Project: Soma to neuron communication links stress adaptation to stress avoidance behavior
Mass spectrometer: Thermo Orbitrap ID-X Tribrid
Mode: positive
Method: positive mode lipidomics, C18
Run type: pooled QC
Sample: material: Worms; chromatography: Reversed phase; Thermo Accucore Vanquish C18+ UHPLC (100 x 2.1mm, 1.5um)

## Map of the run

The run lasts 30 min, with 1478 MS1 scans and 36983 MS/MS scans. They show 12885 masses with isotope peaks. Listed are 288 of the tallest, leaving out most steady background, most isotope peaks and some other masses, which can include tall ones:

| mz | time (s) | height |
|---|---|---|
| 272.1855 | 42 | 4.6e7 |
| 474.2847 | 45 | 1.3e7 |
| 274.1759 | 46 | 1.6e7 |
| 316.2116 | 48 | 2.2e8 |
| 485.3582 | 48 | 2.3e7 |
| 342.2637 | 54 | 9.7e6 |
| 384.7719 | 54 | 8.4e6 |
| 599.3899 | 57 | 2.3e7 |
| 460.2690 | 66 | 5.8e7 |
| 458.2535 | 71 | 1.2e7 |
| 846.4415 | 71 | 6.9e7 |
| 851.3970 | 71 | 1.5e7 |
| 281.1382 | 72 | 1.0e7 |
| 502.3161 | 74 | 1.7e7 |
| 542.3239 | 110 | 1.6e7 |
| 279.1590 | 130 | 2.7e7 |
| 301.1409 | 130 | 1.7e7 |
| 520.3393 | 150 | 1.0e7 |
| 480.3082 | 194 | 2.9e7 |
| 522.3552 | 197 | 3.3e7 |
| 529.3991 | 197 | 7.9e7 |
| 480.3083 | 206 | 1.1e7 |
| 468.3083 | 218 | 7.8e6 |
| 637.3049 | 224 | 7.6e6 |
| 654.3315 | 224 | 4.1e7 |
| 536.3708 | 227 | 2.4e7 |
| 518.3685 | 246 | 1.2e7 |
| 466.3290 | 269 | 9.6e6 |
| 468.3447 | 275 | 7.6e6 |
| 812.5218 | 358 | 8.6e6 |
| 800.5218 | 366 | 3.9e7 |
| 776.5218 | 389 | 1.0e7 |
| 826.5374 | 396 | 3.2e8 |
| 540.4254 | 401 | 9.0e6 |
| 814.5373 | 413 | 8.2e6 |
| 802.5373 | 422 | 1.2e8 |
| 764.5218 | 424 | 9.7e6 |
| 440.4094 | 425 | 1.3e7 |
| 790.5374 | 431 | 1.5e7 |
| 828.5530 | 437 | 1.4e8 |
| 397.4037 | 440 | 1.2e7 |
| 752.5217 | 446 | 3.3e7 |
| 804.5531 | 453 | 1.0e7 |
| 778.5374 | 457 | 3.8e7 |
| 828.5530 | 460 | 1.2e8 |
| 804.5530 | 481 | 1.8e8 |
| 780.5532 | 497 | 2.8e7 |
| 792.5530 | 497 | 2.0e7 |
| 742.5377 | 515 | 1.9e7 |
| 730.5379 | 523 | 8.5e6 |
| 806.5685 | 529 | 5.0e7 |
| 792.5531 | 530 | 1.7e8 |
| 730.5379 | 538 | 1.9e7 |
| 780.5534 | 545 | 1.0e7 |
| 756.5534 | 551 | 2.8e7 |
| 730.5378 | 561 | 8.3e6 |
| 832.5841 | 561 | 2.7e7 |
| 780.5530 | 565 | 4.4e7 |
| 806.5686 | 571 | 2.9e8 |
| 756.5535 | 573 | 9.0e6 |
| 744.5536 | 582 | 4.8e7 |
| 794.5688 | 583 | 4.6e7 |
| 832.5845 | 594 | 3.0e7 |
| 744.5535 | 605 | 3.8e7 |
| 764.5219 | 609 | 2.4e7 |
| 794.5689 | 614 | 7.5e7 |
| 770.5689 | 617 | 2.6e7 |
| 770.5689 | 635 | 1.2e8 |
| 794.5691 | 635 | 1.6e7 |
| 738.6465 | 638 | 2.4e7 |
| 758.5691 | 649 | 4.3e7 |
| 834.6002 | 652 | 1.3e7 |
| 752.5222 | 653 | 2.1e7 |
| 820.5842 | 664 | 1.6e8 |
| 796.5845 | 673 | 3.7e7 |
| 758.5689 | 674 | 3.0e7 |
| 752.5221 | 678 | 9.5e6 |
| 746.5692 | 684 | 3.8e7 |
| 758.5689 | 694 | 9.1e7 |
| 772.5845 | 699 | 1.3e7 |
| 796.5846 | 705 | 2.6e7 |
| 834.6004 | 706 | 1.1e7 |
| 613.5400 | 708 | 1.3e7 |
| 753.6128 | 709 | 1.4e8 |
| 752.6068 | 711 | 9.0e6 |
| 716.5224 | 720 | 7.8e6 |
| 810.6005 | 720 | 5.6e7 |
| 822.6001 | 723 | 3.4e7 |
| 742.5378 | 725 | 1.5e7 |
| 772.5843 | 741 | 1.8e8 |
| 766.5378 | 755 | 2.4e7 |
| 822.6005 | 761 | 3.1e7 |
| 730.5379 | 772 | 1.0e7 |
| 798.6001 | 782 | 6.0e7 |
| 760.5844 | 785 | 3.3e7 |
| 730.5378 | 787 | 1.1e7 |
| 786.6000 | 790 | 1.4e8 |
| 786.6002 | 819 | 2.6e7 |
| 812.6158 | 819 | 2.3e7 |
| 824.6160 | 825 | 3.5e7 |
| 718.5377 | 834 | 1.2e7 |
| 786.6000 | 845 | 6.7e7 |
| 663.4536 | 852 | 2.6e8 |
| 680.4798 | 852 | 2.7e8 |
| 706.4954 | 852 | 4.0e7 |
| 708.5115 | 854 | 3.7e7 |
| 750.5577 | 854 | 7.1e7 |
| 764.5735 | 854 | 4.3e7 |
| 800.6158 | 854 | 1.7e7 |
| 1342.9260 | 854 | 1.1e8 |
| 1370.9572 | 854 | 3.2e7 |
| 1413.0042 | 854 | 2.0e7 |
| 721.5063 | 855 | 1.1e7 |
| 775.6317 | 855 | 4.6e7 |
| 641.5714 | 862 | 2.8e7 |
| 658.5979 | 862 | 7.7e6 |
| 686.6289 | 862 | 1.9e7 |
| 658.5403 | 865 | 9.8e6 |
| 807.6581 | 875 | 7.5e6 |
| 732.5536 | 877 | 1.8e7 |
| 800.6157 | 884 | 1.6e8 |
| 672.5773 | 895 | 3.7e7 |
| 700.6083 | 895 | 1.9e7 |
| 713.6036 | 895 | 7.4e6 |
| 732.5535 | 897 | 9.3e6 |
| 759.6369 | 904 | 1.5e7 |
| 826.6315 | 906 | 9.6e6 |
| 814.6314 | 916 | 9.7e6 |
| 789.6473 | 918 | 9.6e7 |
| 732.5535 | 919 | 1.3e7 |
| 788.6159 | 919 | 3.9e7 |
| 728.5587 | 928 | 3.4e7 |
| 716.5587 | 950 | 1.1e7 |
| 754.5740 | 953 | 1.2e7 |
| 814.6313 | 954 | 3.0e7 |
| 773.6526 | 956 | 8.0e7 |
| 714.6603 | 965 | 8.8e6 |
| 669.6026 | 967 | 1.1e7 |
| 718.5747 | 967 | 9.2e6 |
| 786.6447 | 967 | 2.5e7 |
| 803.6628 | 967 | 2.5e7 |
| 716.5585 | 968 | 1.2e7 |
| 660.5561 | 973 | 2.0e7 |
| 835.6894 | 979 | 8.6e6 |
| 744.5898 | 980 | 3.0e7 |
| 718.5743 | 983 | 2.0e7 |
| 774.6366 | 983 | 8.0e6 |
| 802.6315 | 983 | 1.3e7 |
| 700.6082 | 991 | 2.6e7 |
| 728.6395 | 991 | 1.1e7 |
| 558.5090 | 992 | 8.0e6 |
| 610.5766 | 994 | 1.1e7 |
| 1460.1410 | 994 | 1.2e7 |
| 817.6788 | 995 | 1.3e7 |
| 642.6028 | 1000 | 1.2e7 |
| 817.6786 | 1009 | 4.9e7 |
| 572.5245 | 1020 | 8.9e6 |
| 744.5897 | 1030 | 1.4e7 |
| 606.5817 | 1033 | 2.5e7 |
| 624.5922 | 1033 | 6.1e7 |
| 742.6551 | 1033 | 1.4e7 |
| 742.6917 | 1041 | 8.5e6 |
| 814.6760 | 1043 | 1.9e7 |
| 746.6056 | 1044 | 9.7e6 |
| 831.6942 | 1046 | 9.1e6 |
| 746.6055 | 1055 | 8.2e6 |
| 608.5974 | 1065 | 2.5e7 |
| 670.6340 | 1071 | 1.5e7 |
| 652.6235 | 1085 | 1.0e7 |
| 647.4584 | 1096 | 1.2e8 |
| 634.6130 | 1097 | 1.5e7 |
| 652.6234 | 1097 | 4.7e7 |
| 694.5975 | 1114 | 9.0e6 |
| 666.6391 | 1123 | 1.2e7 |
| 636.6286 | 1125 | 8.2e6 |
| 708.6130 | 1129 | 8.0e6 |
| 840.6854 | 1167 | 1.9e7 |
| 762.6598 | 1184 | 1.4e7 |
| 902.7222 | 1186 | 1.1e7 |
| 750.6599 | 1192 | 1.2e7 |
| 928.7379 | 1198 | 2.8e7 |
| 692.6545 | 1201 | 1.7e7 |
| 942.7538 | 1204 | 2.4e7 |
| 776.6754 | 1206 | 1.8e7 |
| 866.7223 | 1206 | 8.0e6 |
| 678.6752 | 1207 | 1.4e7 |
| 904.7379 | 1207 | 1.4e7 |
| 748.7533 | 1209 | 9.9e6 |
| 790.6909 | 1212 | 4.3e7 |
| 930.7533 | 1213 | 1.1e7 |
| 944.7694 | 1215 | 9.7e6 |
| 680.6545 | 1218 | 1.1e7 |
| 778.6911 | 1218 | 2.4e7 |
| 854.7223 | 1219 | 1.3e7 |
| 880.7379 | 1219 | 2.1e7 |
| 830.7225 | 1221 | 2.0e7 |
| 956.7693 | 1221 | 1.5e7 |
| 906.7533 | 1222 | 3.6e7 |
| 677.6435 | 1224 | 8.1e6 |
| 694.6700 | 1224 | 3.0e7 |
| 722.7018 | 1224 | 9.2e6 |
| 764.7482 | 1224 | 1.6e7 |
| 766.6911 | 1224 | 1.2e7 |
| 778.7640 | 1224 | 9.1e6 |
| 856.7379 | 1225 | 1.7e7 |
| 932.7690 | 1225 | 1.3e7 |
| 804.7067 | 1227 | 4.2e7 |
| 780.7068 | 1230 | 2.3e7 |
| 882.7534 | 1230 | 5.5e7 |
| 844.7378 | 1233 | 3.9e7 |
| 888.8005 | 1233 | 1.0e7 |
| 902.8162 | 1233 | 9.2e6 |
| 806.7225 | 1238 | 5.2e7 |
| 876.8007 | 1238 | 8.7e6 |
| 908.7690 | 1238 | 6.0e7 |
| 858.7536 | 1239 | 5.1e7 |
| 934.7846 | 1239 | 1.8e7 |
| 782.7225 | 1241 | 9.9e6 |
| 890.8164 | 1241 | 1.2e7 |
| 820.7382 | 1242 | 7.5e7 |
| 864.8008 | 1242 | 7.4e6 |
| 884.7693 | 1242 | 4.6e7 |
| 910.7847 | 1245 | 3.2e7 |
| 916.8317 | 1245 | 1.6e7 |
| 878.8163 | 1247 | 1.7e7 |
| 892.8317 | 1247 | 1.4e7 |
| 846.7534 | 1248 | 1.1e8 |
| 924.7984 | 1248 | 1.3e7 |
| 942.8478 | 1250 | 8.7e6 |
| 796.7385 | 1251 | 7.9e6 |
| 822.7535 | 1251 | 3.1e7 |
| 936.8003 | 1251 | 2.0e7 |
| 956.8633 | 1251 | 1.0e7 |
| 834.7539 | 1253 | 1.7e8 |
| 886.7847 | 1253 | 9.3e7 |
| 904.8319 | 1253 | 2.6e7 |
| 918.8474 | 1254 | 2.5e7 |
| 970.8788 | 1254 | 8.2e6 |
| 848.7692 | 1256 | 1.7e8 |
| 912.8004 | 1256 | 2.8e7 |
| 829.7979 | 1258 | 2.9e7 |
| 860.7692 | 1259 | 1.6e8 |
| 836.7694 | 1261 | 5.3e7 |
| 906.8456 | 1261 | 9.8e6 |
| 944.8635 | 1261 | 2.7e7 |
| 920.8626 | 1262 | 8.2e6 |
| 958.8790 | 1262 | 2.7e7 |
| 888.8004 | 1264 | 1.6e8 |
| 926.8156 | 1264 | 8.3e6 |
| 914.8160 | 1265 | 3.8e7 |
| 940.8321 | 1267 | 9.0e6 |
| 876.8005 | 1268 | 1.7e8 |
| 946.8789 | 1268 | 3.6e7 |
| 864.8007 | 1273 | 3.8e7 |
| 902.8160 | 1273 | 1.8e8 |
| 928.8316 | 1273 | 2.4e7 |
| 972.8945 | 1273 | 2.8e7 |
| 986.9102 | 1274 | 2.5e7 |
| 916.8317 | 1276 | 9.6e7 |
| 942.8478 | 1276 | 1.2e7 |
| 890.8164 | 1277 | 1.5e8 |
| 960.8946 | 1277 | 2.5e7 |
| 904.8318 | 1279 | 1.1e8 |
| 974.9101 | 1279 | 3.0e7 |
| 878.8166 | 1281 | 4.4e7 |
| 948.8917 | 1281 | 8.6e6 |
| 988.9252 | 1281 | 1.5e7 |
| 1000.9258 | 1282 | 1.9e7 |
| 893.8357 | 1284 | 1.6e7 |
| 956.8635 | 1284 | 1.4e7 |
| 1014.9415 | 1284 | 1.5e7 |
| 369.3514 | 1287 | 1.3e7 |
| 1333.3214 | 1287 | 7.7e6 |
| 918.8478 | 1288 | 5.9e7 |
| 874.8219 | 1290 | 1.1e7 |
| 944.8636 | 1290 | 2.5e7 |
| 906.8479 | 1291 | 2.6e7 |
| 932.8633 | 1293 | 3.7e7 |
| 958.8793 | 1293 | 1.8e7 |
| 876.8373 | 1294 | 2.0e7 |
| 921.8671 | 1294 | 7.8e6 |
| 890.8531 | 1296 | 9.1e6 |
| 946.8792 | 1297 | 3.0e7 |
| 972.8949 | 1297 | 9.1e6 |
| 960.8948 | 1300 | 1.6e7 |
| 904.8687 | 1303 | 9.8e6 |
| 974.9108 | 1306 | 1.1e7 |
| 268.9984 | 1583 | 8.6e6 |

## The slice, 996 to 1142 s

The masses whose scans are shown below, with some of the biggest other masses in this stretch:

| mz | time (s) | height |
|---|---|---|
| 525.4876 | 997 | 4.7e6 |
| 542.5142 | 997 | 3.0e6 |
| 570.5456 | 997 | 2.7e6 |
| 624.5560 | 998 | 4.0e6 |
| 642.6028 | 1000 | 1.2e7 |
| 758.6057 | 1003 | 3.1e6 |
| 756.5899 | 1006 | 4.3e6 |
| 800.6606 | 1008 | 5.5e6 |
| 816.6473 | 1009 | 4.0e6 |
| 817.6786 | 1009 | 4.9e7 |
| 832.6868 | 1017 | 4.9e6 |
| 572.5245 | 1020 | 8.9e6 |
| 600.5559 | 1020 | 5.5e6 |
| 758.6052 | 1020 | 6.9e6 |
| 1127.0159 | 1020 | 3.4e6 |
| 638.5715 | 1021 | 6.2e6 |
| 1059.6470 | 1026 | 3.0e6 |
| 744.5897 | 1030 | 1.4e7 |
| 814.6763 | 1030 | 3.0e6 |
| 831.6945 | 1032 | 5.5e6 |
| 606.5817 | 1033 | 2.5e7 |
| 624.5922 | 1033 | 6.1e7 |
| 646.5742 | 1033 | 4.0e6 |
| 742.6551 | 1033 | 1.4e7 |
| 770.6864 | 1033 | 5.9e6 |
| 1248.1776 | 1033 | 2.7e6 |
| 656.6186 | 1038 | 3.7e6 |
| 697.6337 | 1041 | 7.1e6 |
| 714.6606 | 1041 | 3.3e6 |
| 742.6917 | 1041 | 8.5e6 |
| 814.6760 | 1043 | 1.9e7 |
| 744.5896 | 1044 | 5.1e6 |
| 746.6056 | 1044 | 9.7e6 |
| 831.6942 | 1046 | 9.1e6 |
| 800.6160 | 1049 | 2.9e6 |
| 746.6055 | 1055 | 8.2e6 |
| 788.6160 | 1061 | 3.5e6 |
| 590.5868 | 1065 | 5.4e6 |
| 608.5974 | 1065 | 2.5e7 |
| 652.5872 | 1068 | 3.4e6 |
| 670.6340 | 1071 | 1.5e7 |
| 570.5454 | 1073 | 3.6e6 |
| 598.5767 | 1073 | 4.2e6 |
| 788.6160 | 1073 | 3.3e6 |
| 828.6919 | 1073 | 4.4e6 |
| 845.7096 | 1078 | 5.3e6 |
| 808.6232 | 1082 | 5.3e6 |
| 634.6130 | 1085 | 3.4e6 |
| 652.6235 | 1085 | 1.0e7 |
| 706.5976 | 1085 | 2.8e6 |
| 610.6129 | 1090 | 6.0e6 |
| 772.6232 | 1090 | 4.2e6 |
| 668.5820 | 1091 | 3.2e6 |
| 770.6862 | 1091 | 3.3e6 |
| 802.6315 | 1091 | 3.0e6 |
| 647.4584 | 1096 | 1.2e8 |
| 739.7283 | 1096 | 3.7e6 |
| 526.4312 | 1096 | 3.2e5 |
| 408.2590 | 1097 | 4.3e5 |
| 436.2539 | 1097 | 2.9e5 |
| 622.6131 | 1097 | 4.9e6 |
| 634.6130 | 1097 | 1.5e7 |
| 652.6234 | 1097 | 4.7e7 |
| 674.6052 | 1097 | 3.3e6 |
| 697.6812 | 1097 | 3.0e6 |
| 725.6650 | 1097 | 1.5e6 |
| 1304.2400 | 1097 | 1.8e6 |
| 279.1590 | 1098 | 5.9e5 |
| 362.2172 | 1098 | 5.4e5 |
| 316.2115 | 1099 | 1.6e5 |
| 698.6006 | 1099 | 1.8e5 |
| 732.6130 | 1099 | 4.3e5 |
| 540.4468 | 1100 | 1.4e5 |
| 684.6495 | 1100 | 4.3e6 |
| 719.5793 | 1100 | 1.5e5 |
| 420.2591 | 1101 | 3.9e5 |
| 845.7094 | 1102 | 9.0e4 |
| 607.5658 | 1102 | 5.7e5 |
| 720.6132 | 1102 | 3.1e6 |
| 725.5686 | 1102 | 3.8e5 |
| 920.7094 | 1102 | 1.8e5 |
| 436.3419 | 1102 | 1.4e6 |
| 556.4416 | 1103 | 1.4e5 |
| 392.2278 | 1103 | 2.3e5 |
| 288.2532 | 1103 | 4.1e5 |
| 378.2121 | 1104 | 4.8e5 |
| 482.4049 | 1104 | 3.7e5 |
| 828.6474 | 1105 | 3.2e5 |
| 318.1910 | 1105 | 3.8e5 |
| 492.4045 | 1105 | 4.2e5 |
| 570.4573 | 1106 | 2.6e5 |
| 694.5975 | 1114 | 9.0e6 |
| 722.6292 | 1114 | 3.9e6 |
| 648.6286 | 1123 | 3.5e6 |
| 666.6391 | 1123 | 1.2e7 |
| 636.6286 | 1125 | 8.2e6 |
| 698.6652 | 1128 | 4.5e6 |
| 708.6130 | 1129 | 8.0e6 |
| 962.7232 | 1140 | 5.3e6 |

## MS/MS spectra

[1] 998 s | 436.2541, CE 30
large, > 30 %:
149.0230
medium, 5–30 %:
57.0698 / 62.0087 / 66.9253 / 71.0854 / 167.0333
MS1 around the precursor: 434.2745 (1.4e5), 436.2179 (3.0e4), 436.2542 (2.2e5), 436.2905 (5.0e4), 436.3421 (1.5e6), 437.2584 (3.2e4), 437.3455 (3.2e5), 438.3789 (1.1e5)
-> By mass alone: 167.0333 C8H7O4+, 71.0854 C5H11+, 57.0698 C4H9+. The spectrum may be mixed.

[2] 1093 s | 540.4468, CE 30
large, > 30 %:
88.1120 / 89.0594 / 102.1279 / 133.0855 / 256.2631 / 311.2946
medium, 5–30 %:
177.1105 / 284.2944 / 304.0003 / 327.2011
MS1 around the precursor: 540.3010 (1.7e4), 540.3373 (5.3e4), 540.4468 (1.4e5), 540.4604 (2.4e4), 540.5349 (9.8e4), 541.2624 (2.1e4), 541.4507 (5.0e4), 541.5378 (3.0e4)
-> The ion is C28H62NO8+. Estimated probability 0.97. Class: Organooxygen compounds. This scan alone may not settle the call. The spectrum may be mixed.
Peaks: 327.2011 C14H31O8+; 284.2944 C18H38NO+; 256.2631 C16H34NO+

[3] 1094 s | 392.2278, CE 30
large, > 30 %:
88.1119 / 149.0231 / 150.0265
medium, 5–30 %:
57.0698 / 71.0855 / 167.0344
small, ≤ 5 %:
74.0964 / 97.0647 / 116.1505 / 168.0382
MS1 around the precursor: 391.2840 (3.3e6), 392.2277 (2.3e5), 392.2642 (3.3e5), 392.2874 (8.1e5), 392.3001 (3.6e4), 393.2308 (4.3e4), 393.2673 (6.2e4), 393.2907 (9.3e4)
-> Ion formula probably C18H34NO8+. This ion alone may not settle the call. Estimated probability 0.61. The spectrum may be mixed.
Peaks: 167.0344 C8H7O4+; 149.0231 C8H5O3+; 97.0647 C6H9O+; 88.1119 C5H14N+; 74.0964 C4H12N+; 71.0855 C5H11+; 57.0698 C4H9+

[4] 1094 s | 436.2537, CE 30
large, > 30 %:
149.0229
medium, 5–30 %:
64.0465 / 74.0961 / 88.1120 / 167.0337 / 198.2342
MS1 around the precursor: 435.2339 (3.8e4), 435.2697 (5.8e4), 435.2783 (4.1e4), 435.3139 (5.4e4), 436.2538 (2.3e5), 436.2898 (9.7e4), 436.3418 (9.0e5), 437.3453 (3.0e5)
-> By mass alone: 88.1120 C5H14N+, 74.0961 C4H12N+. The spectrum may be mixed.

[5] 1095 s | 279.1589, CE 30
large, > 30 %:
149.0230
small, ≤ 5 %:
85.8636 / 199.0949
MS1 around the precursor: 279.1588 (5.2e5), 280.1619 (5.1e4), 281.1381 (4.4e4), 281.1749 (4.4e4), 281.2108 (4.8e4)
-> C16H23O4+; most likely C16H22O4 as [M+H]+. No structure assigned. Estimated probability 0.73. Class: Benzene and substituted derivatives.
Chance of each structure for C16H22O4 [M+H]+: Dibutyl phthalate, CCCCOC(=O)c1ccccc1C(=O)OCCCC 0.26; Octyl hydrogen phthalate, CCCCCCCCOC(=O)c1ccccc1C(=O)O 0.05; Diisobutyl phthalate, CC(C)COC(=O)c1ccccc1C(=O)OCC(C)C 0.05; MEHP, CCCCC(CC)COC(=O)c1ccccc1C(=O)O 0.03; none of these 0.61
Peaks: 149.0230 C8H5O3+

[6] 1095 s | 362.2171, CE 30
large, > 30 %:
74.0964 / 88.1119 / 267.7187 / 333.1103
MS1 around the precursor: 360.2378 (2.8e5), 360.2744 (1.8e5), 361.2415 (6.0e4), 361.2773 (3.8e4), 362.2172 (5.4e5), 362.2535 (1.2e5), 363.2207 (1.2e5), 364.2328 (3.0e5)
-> Ion formula probably C17H32NO7+. This scan alone may not settle the call. Estimated probability 0.76.

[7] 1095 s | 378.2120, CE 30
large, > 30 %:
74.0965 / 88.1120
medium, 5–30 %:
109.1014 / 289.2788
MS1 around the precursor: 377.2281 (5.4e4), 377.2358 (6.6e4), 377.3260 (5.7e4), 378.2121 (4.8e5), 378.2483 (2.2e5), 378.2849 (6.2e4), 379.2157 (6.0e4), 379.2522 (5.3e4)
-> Ion formula probably C17H32NO8+. This scan alone may not settle the call. Estimated probability 0.83.
Peaks: 109.1014 C8H13+; 88.1120 C5H14N+; 74.0965 C4H12N+

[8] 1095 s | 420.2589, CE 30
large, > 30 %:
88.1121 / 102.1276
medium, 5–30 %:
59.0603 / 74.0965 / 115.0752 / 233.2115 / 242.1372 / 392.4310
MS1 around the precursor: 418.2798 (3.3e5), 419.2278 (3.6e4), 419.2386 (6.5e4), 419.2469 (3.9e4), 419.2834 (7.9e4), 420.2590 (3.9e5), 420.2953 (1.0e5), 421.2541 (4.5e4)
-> Ion formula probably C20H38NO8+. Estimated probability 0.62.
Peaks: 242.1372 C12H20NO4+; 233.2115 C13H29O3+; 115.0752 C6H11O2+; 102.1276 C6H16N+; 88.1121 C5H14N+; 74.0965 C4H12N+

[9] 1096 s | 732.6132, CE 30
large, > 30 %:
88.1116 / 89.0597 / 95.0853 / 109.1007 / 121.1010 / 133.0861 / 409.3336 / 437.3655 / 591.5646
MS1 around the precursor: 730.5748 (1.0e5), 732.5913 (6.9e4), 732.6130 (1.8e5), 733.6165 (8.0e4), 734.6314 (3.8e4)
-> Ion formula probably C45H82NO6+. This scan alone may not settle the call. Estimated probability 0.88.
Peaks: 121.1010 C9H13+; 109.1007 C8H13+; 95.0853 C7H11+

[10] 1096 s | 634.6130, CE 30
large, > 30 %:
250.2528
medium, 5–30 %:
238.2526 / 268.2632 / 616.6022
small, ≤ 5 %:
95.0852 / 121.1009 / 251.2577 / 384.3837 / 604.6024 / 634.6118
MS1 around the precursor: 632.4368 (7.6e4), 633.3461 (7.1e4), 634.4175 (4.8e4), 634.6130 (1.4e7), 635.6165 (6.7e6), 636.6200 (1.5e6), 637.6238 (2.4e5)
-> The ion is C41H80NO3+. Estimated probability 1.00. Class: Sphingolipids.
Peaks: 634.6118 precursor; 616.6022 C41H78NO2+; 268.2632 C17H34NO+; 250.2528 C17H32N+; 238.2526 C16H32N+

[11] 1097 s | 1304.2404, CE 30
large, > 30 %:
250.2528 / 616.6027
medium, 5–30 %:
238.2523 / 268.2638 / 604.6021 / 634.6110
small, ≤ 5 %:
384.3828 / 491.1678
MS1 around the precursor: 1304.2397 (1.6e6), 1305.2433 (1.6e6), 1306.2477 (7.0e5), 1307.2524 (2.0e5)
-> The ion is C82H163N2O8+. Estimated probability 0.95.
Peaks: 384.3828 C24H50NO2+; 268.2638 C17H34NO+; 250.2528 C17H32N+; 238.2523 C16H32N+

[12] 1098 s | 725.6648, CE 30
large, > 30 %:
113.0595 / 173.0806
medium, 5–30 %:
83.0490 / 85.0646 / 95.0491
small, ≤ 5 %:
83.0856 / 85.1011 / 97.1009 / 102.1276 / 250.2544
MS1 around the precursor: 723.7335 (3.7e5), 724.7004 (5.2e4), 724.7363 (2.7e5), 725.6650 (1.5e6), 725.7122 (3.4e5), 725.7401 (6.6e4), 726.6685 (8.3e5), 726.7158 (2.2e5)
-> Ion C45H89O6+; neutral C45H88O6, RDBE 2; structure open.
Peaks: 173.0806 C8H13O4+; 113.0595 C6H9O2+; 97.1009 C7H13+; 95.0491 C6H7O+; 85.0646 C5H9O+; 83.0490 C5H7O+

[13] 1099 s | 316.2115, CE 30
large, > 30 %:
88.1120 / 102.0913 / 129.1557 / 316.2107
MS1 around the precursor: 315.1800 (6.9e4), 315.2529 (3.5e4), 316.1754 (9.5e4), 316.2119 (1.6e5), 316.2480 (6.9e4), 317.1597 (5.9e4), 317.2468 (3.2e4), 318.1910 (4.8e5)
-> Ion formula probably C16H30NO5+. This scan alone may not settle the call. Estimated probability 0.86. The spectrum may be mixed.
Peaks: 316.2107 precursor; 102.0913 C5H12NO+; 88.1120 C5H14N+

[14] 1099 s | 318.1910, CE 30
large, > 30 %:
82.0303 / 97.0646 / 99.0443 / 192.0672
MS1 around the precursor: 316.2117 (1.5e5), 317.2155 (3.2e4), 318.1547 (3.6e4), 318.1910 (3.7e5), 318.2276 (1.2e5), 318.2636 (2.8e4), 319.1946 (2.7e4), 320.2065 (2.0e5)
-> Ion formula probably C15H28NO6+. Estimated probability 0.54.
Peaks: 99.0443 C5H7O2+; 97.0646 C6H9O+

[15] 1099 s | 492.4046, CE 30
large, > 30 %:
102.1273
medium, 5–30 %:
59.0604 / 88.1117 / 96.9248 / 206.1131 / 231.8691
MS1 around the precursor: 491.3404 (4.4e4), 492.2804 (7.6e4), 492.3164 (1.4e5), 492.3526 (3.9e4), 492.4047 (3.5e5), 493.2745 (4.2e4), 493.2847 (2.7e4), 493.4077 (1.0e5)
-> Ion formula probably C30H54NO4+. Estimated probability 0.65.
Peaks: 102.1273 C6H16N+; 88.1117 C5H14N+

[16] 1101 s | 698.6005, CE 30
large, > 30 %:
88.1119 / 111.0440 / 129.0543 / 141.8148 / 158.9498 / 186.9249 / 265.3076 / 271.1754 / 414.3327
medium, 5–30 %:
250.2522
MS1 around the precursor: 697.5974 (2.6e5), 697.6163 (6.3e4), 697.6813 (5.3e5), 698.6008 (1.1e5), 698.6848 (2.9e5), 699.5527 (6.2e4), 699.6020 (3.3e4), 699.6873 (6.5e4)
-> The ion is C42H81O7+. The selected precursor is its M+1 isotope peak. The spectrum may be mixed.

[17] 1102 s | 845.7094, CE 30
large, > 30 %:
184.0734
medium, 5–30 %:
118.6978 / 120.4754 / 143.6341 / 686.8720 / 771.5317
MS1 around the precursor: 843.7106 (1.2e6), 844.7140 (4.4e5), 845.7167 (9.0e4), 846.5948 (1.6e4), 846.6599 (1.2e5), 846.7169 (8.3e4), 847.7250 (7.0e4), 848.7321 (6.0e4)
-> Ion formula probably C48H98N2O7P+. Estimated probability 0.72.
Peaks: 184.0734 C5H15NO4P+

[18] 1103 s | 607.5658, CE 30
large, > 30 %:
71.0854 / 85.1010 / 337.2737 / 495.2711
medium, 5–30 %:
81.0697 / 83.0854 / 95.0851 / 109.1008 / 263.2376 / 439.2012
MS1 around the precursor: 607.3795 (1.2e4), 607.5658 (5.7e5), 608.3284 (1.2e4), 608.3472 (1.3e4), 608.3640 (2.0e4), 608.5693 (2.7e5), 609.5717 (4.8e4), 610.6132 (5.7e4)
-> The ion is C39H75O4+. Estimated probability 1.00. Class: Glycerolipids.
Peaks: 337.2737 C21H37O3+; 109.1008 C8H13+; 95.0851 C7H11+; 85.1010 C6H13+; 83.0854 C6H11+; 81.0697 C6H9+; 71.0854 C5H11+

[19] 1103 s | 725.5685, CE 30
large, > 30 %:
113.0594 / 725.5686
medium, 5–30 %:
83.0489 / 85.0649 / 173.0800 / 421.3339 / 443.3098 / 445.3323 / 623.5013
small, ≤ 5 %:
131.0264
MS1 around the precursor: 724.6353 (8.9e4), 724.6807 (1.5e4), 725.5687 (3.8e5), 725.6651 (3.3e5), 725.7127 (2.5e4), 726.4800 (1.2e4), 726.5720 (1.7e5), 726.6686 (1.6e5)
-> Ion formula probably C44H78NaO6+.
Peaks: 725.5686 precursor; 173.0800 C8H13O4+; 113.0594 C6H9O2+; 85.0649 C5H9O+; 83.0489 C5H7O+

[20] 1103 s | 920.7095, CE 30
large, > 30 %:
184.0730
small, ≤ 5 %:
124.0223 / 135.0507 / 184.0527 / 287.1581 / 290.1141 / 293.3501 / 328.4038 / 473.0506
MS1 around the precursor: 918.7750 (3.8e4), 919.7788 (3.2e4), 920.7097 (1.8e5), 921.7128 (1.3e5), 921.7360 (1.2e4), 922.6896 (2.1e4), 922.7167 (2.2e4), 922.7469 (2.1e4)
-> phosphatidylcholine; PC 46:5; C54H98NO8P; [M+H]+. Sum composition; the individual chains are not resolved.
Peaks: 184.0730 C5H15NO4P+

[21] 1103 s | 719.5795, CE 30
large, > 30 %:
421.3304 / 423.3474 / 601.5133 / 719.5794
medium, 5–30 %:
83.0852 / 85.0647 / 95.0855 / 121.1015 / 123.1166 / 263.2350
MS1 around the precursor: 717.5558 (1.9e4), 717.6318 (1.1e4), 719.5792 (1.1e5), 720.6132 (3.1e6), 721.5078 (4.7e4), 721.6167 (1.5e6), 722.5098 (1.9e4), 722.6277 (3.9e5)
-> C42H80NaO7+; most likely C42H80O7 as [M+Na]+. No structure assigned. This ion alone may not settle the call. Estimated probability 0.92.
Peaks: 719.5794 precursor; 421.3304 C26H45O4+; 123.1166 C9H15+; 121.1015 C9H13+; 95.0855 C7H11+; 85.0647 C5H9O+; 83.0852 C6H11+

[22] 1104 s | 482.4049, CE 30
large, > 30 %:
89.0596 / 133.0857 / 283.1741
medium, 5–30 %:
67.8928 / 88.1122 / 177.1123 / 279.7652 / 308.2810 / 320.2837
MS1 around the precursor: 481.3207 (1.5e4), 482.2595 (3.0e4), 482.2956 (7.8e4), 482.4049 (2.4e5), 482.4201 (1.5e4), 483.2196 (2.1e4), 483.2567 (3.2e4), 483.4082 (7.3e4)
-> The ion is C25H56NO7+. Estimated probability 0.98. Class: Organooxygen compounds.
Peaks: 283.1741 C12H27O7+

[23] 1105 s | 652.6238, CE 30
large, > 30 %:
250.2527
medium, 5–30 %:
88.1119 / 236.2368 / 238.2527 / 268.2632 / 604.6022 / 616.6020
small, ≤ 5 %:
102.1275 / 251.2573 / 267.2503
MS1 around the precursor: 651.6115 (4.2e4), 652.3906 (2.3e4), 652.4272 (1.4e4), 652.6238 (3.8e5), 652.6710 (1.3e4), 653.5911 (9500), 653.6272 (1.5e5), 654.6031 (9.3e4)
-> C41H82NO4+; most likely C41H81NO4 as [M+H]+. No structure assigned. Estimated probability 0.98. Class: Sphingolipids.
Peaks: 616.6020 C41H78NO2+; 604.6022 C40H78NO2+; 268.2632 C17H34NO+; 250.2527 C17H32N+; 238.2527 C16H32N+; 236.2368 C16H30N+; 88.1119 C5H14N+

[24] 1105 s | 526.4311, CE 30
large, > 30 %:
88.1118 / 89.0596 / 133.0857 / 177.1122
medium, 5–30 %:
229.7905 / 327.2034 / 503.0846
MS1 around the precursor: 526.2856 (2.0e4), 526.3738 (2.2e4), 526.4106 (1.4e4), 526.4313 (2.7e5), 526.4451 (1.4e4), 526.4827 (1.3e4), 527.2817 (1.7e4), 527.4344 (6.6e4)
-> The ion is C27H60NO8+. Estimated probability 0.99. Class: Organooxygen compounds.

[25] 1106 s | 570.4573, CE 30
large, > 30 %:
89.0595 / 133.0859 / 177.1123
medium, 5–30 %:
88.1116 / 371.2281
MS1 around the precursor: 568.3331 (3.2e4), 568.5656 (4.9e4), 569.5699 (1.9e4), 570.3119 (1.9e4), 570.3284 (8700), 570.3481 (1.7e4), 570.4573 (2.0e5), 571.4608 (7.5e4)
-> C29H64NO9+; most likely C29H60O9 as [M+NH4]+. No structure assigned. Estimated probability 0.95. Class: Organooxygen compounds.
Chance of each structure for C29H60O9 [M+NH4]+: CCCCCCCCCCCC(C)OCCOCCOCCOCCOCCOCCOCCOCCO 0.26; CCCCCCCCCCCCCOCCOCCOCCOCCOCCOCCOCCOCCO 0.14; CCCCCCCCCCC(CC)OCCOCCOCCOCCOCCOCCOCCOCCO (in silico) 0.04; CCCCCCC(CCCCCC)OCCOCCOCCOCCOCCOCCOCCOCCO (in silico) 0.03; none of these 0.53
Peaks: 177.1123 C8H17O4+; 133.0859 C6H13O3+; 89.0595 C4H9O2+

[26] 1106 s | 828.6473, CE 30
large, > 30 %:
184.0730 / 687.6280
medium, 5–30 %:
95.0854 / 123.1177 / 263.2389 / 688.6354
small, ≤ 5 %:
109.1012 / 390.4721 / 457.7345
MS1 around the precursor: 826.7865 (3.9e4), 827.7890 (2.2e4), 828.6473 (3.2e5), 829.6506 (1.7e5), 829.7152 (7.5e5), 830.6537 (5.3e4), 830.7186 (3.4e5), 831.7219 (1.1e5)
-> The ion is C47H91NO8P+. Estimated probability 0.99. Class: Glycerophospholipids.
Peaks: 688.6354 C41H87NO4P+; 687.6280 C45H83O4+; 184.0730 C5H15NO4P+; 109.1012 C8H13+; 95.0854 C7H11+

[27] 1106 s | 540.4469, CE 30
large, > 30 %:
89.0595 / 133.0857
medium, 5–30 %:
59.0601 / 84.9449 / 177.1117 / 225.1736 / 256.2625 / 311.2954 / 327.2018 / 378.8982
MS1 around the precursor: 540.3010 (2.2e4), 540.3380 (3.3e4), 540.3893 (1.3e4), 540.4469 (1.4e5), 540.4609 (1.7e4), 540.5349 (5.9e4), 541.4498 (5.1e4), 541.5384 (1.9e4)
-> The ion is C28H62NO8+. Estimated probability 0.98. Class: Organooxygen compounds.
Peaks: 256.2625 C16H34NO+

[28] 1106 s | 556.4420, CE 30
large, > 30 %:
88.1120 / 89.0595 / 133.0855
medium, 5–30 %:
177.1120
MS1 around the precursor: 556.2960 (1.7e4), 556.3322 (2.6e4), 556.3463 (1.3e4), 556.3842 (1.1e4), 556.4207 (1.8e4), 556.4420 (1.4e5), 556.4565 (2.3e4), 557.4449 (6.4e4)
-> The ion is C28H62NO9+. Estimated probability 0.97.
Peaks: 177.1120 C8H17O4+; 133.0855 C6H13O3+; 89.0595 C4H9O2+

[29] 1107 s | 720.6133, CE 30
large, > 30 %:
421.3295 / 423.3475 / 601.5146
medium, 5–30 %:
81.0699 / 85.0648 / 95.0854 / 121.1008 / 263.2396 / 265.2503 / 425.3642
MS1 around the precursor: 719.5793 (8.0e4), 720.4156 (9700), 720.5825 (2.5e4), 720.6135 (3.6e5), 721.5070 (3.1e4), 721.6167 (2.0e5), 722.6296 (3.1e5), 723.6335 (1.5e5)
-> Ion formula probably C44H82NO6+.
Peaks: 421.3295 C26H45O4+; 121.1008 C9H13+; 95.0854 C7H11+; 85.0648 C5H9O+; 81.0699 C6H9+

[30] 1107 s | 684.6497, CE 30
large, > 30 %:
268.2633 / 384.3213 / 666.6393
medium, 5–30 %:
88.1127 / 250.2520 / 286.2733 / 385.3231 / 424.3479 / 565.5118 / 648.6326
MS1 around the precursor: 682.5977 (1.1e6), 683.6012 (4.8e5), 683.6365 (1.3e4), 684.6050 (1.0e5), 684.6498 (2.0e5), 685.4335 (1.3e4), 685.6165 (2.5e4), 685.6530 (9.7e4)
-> [M+H]+ of Cer 42:0;O4, C42H85NO5. Estimated probability 0.90.
Peaks: 666.6393 C42H84NO4+; 286.2733 C17H36NO2+; 268.2633 C17H34NO+; 250.2520 C17H32N+; 88.1127 C5H14N+

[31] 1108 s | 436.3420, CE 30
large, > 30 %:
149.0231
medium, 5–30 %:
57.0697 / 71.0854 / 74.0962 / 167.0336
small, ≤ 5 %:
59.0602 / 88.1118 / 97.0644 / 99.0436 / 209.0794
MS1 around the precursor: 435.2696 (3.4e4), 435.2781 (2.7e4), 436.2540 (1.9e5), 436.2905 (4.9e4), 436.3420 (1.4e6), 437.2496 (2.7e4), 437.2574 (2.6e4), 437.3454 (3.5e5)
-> C26H46NO4+; most likely C26H42O4 as [M+NH4]+. No structure assigned. Estimated probability 0.97. Class: Benzene and substituted derivatives.
Peaks: 167.0336 C8H7O4+; 149.0231 C8H5O3+; 71.0854 C5H11+; 57.0697 C4H9+

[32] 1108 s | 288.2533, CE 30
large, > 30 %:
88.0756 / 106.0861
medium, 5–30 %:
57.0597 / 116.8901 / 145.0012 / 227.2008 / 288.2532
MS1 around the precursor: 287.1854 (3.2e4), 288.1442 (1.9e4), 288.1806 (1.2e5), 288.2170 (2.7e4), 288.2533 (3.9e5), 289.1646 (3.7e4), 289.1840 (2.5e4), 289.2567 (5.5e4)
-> Lauryl diethanolamide, CCCCCCCCCCCC(=O)N(CCO)CCO or a close isomer (C16H33NO3, [M+H]+). Estimated probability 0.98. Class: Fatty Acyls.
Chance of each structure for C16H33NO3 [M+H]+: Lauryl diethanolamide, CCCCCCCCCCCC(=O)N(CCO)CCO 0.16; none of these 0.84
Peaks: 288.2532 precursor; 227.2008 C14H27O2+; 106.0861 C4H12NO2+; 88.0756 C4H10NO+

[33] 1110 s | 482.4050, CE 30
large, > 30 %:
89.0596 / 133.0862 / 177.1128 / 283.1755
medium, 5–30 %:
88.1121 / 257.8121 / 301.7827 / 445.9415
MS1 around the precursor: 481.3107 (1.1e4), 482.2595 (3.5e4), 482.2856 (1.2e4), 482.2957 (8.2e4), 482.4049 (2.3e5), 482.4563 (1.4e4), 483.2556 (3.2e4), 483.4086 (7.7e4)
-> C25H56NO7+; most likely C25H52O7 as [M+NH4]+. No structure assigned. Estimated probability 0.92. Class: Organooxygen compounds.
Chance of each structure for C25H52O7 [M+NH4]+: CCCCCCCCCCCCCOCCOCCOCCOCCOCCOCCO 0.28; CCCCCCCCCCCC(C)OCCOCCOCCOCCOCCOCCO (in silico) 0.06; none of these 0.66
Peaks: 283.1755 C12H27O7+

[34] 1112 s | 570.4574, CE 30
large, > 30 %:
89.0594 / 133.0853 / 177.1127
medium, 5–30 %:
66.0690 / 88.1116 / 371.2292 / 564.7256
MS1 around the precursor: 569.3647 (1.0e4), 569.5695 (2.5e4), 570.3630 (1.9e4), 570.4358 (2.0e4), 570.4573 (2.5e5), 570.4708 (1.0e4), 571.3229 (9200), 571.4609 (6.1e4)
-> The ion is C29H64NO9+. Estimated probability 0.97. Class: Organooxygen compounds.
Peaks: 177.1127 C8H17O4+; 133.0853 C6H13O3+; 89.0594 C4H9O2+

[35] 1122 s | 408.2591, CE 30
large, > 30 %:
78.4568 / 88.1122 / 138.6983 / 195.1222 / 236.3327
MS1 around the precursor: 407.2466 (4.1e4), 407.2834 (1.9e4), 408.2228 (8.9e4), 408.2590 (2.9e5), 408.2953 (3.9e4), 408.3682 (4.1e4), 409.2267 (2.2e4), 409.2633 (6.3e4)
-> Ion formula probably C19H38NO8+. This scan alone may not settle the call. Much of the strong signal is not assigned to this ion.

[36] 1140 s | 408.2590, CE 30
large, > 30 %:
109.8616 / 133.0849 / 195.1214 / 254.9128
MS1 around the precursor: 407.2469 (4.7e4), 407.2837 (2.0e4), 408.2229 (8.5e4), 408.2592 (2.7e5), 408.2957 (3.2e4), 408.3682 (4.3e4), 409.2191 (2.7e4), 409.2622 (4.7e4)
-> Ion formula probably C19H38NO8+. This scan alone may not settle the call. Estimated probability 0.86.
Peaks: 195.1214 C8H19O5+; 133.0849 C6H13O3+

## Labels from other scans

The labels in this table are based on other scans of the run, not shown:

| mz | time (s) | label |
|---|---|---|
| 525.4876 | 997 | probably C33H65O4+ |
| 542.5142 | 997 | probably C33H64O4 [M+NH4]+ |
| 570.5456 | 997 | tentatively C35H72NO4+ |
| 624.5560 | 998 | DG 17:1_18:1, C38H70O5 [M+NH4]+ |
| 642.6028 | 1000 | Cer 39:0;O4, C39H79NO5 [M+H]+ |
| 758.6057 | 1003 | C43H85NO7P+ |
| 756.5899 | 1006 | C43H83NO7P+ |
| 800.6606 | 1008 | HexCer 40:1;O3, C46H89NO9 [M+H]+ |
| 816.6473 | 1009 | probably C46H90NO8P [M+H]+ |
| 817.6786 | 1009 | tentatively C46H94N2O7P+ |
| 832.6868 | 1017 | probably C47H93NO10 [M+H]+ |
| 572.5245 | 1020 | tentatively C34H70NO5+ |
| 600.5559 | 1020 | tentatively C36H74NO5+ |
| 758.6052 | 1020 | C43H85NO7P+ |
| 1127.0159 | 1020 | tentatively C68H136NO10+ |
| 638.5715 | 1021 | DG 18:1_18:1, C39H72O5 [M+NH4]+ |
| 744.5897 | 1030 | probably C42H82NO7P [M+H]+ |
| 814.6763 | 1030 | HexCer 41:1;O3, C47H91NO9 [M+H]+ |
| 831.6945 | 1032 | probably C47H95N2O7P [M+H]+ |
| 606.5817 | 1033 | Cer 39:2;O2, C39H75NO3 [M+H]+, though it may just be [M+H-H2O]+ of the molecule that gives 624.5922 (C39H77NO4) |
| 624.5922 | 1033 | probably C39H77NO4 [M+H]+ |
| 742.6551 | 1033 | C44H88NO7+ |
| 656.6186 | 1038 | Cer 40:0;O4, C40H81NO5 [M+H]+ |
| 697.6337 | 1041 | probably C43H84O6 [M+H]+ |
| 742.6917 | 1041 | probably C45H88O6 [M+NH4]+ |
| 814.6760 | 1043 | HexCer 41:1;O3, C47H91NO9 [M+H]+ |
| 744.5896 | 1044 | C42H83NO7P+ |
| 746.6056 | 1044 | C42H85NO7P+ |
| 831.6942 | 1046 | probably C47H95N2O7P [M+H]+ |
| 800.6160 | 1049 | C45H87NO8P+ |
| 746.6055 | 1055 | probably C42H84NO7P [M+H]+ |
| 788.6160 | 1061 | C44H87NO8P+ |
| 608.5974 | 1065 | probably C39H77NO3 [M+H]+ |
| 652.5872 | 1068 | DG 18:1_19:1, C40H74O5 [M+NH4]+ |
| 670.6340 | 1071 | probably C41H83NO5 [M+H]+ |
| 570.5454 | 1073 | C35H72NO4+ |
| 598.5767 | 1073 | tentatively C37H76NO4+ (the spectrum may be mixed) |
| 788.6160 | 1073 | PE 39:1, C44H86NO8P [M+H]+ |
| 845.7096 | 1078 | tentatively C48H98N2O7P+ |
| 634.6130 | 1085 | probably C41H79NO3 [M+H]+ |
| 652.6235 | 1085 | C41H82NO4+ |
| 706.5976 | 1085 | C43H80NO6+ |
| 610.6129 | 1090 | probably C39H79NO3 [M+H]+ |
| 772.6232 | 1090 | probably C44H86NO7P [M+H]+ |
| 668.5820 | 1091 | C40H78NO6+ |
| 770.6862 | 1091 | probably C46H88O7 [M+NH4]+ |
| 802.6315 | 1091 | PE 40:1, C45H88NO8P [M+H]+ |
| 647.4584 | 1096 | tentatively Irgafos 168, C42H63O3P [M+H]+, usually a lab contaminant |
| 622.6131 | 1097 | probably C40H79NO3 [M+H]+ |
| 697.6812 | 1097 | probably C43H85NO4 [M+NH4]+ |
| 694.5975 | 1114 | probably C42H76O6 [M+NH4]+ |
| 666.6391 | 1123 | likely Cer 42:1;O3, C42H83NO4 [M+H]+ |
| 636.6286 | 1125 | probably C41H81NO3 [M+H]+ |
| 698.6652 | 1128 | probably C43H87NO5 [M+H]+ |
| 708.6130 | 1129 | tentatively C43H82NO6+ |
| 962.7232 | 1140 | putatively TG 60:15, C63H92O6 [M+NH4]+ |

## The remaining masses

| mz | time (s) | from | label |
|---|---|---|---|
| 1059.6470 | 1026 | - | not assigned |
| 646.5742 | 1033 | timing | probably [M+Na]+ of the molecule that gives 624.5922 (C39H77NO4) |
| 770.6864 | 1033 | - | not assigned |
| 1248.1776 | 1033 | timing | probably [2M+H]+ of the molecule that gives 624.5922 (C39H77NO4) |
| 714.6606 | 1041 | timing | probably [M+NH4]+ of the molecule that gives 697.6337 (C43H84O6) |
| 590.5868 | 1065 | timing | probably [M+H-H2O]+ of the molecule that gives 608.5974 (C39H77NO3) |
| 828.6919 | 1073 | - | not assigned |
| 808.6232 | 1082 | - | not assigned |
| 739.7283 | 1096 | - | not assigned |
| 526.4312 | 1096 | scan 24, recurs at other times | C27H60NO8+ (perhaps background, or a peak's tail) |
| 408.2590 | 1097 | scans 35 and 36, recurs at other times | tentatively C19H38NO8+ (the spectrum may be mixed) (perhaps background, or a peak's tail) |
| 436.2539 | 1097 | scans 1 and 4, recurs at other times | not assigned (perhaps background, or a peak's tail) |
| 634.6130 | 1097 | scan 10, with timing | probably [M+H-H2O]+ of the molecule that gives 652.6234 (C41H81NO4) |
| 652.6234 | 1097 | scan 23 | probably C41H81NO4 [M+H]+ |
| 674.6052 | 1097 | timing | probably [M+Na]+ of the molecule that gives 652.6234 (C41H81NO4) |
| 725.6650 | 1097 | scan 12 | C45H89O6+ |
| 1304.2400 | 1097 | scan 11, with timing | probably [2M+H]+ of the molecule that gives 652.6234 (C41H81NO4) |
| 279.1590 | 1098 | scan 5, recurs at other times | probably C16H22O4 [M+H]+ (perhaps background, or a peak's tail) |
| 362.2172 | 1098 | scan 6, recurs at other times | tentatively C17H32NO7+ (perhaps background, or a peak's tail) |
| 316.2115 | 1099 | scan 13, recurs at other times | tentatively C16H30NO5+ (the spectrum may be mixed) (perhaps background, or a peak's tail) |
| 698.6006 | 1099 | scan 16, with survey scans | probably an isotope peak of 697.5971 |
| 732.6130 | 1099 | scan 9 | tentatively C45H82NO6+ |
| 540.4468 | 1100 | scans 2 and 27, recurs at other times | probably C28H62NO8+ (the spectrum may be mixed) (perhaps background, or a peak's tail) |
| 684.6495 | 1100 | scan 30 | Cer 42:0;O4, C42H85NO5 [M+H]+ |
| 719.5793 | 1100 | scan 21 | probably C42H80O7 [M+Na]+ |
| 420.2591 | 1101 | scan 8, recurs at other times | tentatively C20H38NO8+ (perhaps background, or a peak's tail) |
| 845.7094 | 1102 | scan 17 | tentatively C48H98N2O7P+ |
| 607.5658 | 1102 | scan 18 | C39H75O4+ |
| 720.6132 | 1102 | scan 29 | tentatively C44H82NO6+ |
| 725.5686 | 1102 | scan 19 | tentatively C44H78NaO6+ |
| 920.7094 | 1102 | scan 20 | PC 46:5, C54H98NO8P [M+H]+ |
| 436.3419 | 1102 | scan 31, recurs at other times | probably C26H42O4 [M+NH4]+ (perhaps background, or a peak's tail) |
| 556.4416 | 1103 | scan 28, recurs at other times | C28H62NO9+ (perhaps background, or a peak's tail) |
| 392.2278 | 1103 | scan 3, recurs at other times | tentatively C18H34NO8+ (the spectrum may be mixed) (perhaps background, or a peak's tail) |
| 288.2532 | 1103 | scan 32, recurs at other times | Lauryl diethanolamide or an isomer, C16H33NO3 [M+H]+, usually a lab contaminant (perhaps background, or a peak's tail) |
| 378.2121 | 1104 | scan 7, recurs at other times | tentatively C17H32NO8+ (perhaps background, or a peak's tail) |
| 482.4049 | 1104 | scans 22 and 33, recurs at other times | probably C25H52O7 [M+NH4]+ (perhaps background, or a peak's tail) |
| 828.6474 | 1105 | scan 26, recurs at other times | C47H91NO8P+ (perhaps background, or a peak's tail) |
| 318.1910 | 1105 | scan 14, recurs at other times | tentatively C15H28NO6+ (perhaps background, or a peak's tail) |
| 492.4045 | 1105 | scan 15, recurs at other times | tentatively C30H54NO4+ (perhaps background, or a peak's tail) |
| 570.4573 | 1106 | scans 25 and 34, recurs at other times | probably C29H60O9 [M+NH4]+ (perhaps background, or a peak's tail) |
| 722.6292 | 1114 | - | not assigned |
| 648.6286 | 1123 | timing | probably [M+H-H2O]+ of the molecule that gives 666.6391 (likely Cer 42:1;O3) |

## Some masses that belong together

- At 1033 s, 3 masses probably come from one molecule, C39H77NO4: 624.5922 [M+H]+, 646.5742 [M+Na]+ and 1248.1776 [2M+H]+.
- At 1041 s, 2 masses probably come from one molecule, C43H84O6: 697.6337 [M+H]+ and 714.6606 [M+NH4]+.
- At 1065 s, 2 masses probably come from one molecule, C39H77NO3: 608.5974 [M+H]+ and 590.5868 [M+H-H2O]+.
- At 1097 s, 4 masses probably come from one molecule, C41H81NO4: 652.6234 [M+H]+, 674.6052 [M+Na]+, 634.6130 [M+H-H2O]+ and 1304.2400 [2M+H]+.
- At 1123 s, 2 masses probably come from one molecule, likely Cer 42:1;O3 (C42H83NO4): 666.6391 [M+H]+ and 648.6286 [M+H-H2O]+.